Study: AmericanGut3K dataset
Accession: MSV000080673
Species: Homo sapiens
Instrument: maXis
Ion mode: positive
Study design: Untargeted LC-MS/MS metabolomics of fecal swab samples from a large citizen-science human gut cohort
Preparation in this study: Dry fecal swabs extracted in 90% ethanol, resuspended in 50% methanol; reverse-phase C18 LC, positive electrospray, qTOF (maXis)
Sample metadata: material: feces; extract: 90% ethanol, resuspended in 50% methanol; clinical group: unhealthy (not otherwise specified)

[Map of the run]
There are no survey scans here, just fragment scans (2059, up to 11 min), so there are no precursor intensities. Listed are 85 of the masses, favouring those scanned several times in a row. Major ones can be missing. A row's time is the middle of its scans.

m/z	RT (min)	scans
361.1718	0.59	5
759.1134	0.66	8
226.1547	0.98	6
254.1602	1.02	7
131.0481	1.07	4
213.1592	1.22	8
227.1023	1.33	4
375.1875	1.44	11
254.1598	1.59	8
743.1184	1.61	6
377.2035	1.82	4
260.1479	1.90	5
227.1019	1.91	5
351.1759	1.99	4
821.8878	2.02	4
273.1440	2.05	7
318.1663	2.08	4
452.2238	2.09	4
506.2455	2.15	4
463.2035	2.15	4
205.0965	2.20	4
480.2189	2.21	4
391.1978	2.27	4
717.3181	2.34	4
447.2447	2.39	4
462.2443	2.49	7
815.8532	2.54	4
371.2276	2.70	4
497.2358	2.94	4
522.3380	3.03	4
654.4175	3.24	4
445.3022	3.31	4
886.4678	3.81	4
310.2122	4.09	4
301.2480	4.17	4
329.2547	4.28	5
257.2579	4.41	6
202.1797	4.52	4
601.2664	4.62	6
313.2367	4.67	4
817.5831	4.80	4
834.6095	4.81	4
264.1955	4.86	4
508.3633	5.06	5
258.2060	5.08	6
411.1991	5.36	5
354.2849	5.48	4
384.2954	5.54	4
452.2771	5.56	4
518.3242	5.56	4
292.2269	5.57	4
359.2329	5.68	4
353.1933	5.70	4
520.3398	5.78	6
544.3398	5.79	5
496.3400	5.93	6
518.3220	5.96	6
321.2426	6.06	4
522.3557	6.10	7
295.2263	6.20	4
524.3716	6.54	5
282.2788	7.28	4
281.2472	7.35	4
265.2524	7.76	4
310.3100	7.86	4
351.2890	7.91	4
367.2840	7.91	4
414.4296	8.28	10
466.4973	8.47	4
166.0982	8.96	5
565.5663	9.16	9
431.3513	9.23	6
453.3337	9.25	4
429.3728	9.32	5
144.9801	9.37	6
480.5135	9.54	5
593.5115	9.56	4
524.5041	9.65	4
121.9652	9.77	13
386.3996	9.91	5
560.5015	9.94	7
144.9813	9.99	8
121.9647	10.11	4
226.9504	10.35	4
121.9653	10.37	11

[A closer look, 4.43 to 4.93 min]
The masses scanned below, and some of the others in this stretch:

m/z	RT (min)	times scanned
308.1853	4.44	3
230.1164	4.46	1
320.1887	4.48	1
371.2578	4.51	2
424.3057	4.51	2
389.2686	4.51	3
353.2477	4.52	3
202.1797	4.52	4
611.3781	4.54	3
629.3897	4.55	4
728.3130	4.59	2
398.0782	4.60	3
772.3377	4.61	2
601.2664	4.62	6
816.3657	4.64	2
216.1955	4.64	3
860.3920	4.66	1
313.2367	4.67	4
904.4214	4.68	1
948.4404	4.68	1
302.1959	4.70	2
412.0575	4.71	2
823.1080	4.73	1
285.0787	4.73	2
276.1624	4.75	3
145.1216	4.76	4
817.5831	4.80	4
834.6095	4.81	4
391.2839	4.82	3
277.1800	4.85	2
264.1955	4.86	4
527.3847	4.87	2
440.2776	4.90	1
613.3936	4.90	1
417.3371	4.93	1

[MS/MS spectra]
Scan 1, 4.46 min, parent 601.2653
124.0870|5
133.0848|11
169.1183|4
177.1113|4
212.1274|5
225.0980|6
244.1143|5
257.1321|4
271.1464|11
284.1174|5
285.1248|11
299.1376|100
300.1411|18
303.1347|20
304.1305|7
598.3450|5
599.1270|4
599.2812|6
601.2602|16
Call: Ion formula probably C33H37N4O7+. (p = 0.56).
Annotated peaks:
- 601.2602 precursor
- 304.1305 C20H18NO2+
- 299.1376 C17H19N2O3+
- 285.1248 C21H17O+
- 284.1174 C19H14N3+
- 271.1464 C21H19+
- 212.1274 C11H18NO3+
- 124.0870 C6H10N3+

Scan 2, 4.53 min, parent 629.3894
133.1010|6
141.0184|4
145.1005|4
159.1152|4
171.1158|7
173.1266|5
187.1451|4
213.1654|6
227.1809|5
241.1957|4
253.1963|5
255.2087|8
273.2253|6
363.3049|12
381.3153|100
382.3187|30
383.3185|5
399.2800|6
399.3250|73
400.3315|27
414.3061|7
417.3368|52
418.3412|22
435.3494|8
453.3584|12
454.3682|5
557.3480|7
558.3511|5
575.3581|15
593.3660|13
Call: Ion formula probably C33H57O11+. This ion alone may not settle the call.

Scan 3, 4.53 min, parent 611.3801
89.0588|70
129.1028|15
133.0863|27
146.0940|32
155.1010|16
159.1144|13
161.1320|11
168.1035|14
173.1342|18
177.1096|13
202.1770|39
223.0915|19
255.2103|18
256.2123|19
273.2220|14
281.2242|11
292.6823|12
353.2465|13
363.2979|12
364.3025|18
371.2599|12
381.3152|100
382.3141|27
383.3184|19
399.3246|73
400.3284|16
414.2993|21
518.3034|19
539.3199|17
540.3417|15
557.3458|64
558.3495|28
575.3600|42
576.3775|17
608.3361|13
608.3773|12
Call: Neutral losses: 3 H2O to 557.3458. Fragments with one fitting formula: 161.1320 C12H17+, 89.0588 C4H9O2+. No formula scored well. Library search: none.

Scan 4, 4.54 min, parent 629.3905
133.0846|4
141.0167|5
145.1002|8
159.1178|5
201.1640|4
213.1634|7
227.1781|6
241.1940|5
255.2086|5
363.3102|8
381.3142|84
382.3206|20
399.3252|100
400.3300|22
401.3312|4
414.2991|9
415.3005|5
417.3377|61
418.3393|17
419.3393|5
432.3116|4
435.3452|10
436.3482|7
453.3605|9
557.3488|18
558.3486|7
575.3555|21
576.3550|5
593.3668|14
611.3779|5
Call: C33H57O11+; most likely C33H56O11 as [M+H]+. No structure assigned.

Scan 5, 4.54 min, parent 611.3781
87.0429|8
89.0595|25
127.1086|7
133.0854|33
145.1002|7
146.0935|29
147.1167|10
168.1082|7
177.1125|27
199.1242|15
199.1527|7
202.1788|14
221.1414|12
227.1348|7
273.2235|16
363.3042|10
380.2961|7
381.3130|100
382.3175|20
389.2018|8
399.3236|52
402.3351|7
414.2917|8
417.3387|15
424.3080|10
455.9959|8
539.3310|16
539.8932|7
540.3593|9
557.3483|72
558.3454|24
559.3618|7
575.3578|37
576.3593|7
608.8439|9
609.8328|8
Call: Comes out with scan 4, and the two masses fit one molecule, C33H56O11, as [M+H]+ there and [M+H-H2O]+ here. So this ion is probably C33H55O10+.
Annotated peaks:
- 539.3310 C33H47O6+
- 399.3236 C27H43O2+
- 381.3130 C27H41O+
- 147.1167 C11H15+
- 145.1002 C11H13+
- 133.0854 C6H13O3+
- 89.0595 C4H9O2+
- 87.0429 C4H7O2+

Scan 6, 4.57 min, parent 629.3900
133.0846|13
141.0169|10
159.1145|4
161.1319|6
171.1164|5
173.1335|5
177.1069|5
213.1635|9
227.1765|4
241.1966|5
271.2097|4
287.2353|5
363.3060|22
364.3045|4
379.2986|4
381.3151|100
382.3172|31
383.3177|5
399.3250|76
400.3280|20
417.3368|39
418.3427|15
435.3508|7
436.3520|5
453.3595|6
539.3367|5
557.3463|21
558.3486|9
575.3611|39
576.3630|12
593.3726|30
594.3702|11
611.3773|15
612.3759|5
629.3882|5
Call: C33H57O11+; most likely C33H56O11 as [M+H]+. No structure assigned.

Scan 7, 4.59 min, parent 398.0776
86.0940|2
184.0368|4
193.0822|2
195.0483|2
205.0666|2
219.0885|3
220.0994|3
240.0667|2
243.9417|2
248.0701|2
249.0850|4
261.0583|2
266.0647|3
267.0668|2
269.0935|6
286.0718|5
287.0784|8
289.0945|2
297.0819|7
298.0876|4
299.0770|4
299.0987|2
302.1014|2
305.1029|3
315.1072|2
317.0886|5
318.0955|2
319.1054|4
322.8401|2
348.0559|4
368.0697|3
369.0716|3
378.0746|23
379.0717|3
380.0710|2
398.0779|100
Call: The ion is C17H15F3N3O3S+. (p = 0.97). Likely class: Azoles.
Annotated peaks:
- 398.0779 precursor
- 369.0716 C16H14F3N3O2S+•
- 348.0559 C16H9F3N3O3+
- 318.0955 C17H13F3N2O+•
- 299.0987 C14H14F3N2O2+
- 299.0770 C17H10F3N2+
- 287.0784 C16H10F3N2+
- 269.0935 C15H12FN3O+•
- 249.0850 C13H14FN2S+
- 240.0667 C11H14NO3S+
- 220.0994 C12H13FN2O+•
- 219.0885 C12H13NO3+•
- 195.0483 C7H12FO3S+

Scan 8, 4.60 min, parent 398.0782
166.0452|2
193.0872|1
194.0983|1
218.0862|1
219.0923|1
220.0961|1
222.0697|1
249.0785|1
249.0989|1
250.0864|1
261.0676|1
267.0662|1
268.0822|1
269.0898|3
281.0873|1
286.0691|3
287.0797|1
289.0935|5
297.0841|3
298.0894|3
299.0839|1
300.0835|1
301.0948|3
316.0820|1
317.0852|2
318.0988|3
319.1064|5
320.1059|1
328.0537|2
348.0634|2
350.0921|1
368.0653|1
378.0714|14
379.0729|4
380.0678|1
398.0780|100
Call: The ion is C17H15F3N3O3S+.

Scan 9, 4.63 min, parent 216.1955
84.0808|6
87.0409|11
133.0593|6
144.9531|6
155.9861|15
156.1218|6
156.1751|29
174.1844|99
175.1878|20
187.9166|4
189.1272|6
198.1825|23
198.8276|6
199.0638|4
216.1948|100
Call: C12H26NO2+; most likely C12H25NO2 as [M+H]+. No structure assigned. A better scan would help confirm this. (p = 0.92).
Structure candidates for C12H25NO2 [M+H]+, most likely first:
- CC(=O)NCCCCCCCCCCO (in silico), p=13%
- CCCCCCCCN(CCO)C(C)=O (in silico), p=4%
- not listed, p=83%
Annotated peaks:
- 216.1948 precursor
- 174.1844 C10H24NO+
- 84.0808 C5H10N+

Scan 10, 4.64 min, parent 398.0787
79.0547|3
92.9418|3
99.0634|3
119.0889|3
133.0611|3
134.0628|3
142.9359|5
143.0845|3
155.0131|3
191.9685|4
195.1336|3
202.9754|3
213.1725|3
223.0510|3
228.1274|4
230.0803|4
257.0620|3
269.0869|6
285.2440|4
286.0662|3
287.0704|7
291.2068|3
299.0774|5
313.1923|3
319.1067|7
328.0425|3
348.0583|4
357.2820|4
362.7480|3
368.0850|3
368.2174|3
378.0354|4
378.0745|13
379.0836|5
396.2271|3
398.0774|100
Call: The ion is C17H15F3N3O3S+. A better scan would help confirm this.

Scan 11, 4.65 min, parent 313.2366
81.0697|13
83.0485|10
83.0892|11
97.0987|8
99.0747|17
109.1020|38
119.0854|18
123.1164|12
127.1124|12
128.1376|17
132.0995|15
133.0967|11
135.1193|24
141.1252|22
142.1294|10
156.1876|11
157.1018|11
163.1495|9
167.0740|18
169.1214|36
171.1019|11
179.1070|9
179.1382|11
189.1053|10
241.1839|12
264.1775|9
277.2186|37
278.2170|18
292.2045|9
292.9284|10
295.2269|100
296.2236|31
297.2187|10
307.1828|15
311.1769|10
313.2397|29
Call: Ion formula probably C18H33O4+.

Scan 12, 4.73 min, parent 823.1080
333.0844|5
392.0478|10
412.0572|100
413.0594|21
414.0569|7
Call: The ion is C34H25F6N6O8S2+. (p = 0.98)

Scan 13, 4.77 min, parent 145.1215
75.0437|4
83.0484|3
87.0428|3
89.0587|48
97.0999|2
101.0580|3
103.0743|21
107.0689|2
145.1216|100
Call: C8H17O2+; most likely C8H16O2 as [M+H]+. No structure assigned. (p = 0.97).
Structure candidates for C8H16O2 [M+H]+, most likely first:
- octanoate, CCCCCCCC(=O)O, p=23%
- 6-Methylheptanoic acid, CC(C)CCCCC(=O)O, p=5%
- Methyl heptanoate, CCCCCCC(=O)OC, p=4%
- not listed, p=68%
Annotated peaks:
- 145.1216 precursor
- 103.0743 C5H11O2+
- 97.0999 C7H13+
- 87.0428 C4H7O2+
- 83.0484 C5H7O+
- 75.0437 C3H7O2+

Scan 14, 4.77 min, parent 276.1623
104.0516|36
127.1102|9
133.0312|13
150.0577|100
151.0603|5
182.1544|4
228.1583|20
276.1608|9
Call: Met-C8:0, C13H25NO3S, [M+H]+, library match (level 2). SMILES CCCCCCCC(=O)NC(CCSC)C(=O)O.
Annotated peaks:
- 276.1608 precursor
- 228.1583 C12H22NO3+
- 150.0577 C5H12NO2S+
- 133.0312 C5H9O2S+
- 127.1102 C8H15O+
- 104.0516 C4H10NS+

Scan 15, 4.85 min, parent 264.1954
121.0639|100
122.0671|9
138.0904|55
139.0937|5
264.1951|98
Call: C16H25NO2, [M+H]+, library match (level 2). SMILES CCCCCCCC(=O)NCCc1ccc(O)cc1.
Annotated peaks:
- 264.1951 precursor
- 138.0904 C8H12NO+
- 121.0639 C8H9O+

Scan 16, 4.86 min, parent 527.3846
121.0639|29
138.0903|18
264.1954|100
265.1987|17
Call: Appears at about the same time as scan 15, and the two masses fit one molecule, C16H25NO2, as [M+H]+ there and [2M+H]+ here. From this scan alone: Tentatively N-[2-(4-hydroxyphenyl)ethyl]octanamide, CCCCCCCC(=O)NCCc1ccc(O)cc1 (C16H25NO2, [2M+H]+). This ion alone may not settle the call. (p = 0.64).
Annotated peaks:
- 264.1954 C16H26NO2+
- 138.0903 C8H12NO+
- 121.0639 C8H9O+

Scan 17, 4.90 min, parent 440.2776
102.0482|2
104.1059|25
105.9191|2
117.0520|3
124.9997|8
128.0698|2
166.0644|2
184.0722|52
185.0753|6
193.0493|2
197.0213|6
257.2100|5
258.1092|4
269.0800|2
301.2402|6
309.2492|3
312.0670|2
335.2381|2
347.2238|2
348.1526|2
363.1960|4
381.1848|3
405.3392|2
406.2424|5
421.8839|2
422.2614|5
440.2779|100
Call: Lipid: LPC 12:0 (C20H42NO7P, [M+H]+).
Annotated peaks:
- 440.2779 precursor
- 258.1092 C8H21NO6P+
- 257.2100 C15H29O3+
- 193.0493 C10H9O4+
- 184.0722 C5H15NO4P+
- 166.0644 C12H8N+
- 128.0698 C6H10NO2+
- 124.9997 C2H6O4P+
- 104.1059 C5H14NO+

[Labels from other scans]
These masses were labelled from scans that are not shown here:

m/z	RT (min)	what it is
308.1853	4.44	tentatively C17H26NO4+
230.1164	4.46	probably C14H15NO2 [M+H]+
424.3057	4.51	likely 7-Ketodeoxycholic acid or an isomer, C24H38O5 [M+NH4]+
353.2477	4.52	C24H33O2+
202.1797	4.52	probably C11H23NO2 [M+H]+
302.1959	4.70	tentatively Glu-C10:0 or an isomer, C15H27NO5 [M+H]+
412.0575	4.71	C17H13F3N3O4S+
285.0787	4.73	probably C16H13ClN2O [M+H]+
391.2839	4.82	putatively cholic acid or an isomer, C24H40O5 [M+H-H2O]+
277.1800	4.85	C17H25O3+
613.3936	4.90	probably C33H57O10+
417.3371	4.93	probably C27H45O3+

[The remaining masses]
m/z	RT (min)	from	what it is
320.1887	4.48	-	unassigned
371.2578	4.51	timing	probably [M+H-2H2O]+ of the molecule that gives 424.3057 (likely 7-Ketodeoxycholic acid or an isomer)
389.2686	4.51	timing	probably [M+H-H2O]+ of the molecule that gives 424.3057 (likely 7-Ketodeoxycholic acid or an isomer)
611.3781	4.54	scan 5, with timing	probably [M+H-H2O]+ of the molecule that gives 629.3897 (C33H56O11)
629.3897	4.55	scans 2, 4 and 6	probably C33H56O11 [M+H]+
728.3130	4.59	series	probably a PEG-type polymer or detergent, in a series 44.026 Da apart in neutral mass
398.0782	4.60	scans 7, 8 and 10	C17H15F3N3O3S+
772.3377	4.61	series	probably a PEG-type polymer or detergent, in a series 44.026 Da apart in neutral mass
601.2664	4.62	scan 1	tentatively C33H37N4O7+
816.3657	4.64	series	probably a PEG-type polymer or detergent, in a series 44.026 Da apart in neutral mass
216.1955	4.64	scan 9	probably C12H25NO2 [M+H]+
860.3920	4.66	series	probably a PEG-type polymer or detergent, in a series 44.026 Da apart in neutral mass
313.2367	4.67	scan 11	tentatively C18H33O4+
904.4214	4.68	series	probably a PEG-type polymer or detergent, in a series 44.026 Da apart in neutral mass
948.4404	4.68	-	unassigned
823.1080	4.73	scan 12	C34H25F6N6O8S2+
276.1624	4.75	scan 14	putatively Met-C8:0, C13H25NO3S [M+H]+
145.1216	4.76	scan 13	probably C8H16O2 [M+H]+
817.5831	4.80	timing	probably [2M+H]+ of the molecule that gives 391.2839 (putatively cholic acid or an isomer)
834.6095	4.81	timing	probably [2M+NH4]+ of the molecule that gives 391.2839 (putatively cholic acid or an isomer)
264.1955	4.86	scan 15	putatively CCCCCCCC(=O)NCCc1ccc(O)cc1, C16H25NO2 [M+H]+
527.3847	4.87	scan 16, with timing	tentatively N-[2-(4-hydroxyphenyl)ethyl]octanamide, C16H25NO2 [2M+H]+, though it may just be [2M+H]+ of the molecule that gives 264.1955 (putatively CCCCCCCC(=O)NCCc1ccc(O)cc1)
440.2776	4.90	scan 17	LPC 12:0, C20H42NO7P [M+H]+

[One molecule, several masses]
- At 4.51 min, 3 masses probably come from one molecule, likely 7-Ketodeoxycholic acid or an isomer (C24H38O5): 424.3057 [M+NH4]+, 389.2686 [M+H-H2O]+ and 371.2578 [M+H-2H2O]+.
- At 4.55 min, 2 masses probably come from one molecule, C33H56O11: 629.3897 [M+H]+ and 611.3781 [M+H-H2O]+.
- At 4.82 min, 3 masses probably come from one molecule, putatively cholic acid or an isomer (C24H40O5): 391.2839 [M+H-H2O]+, 817.5831 [2M+H]+ and 834.6095 [2M+NH4]+.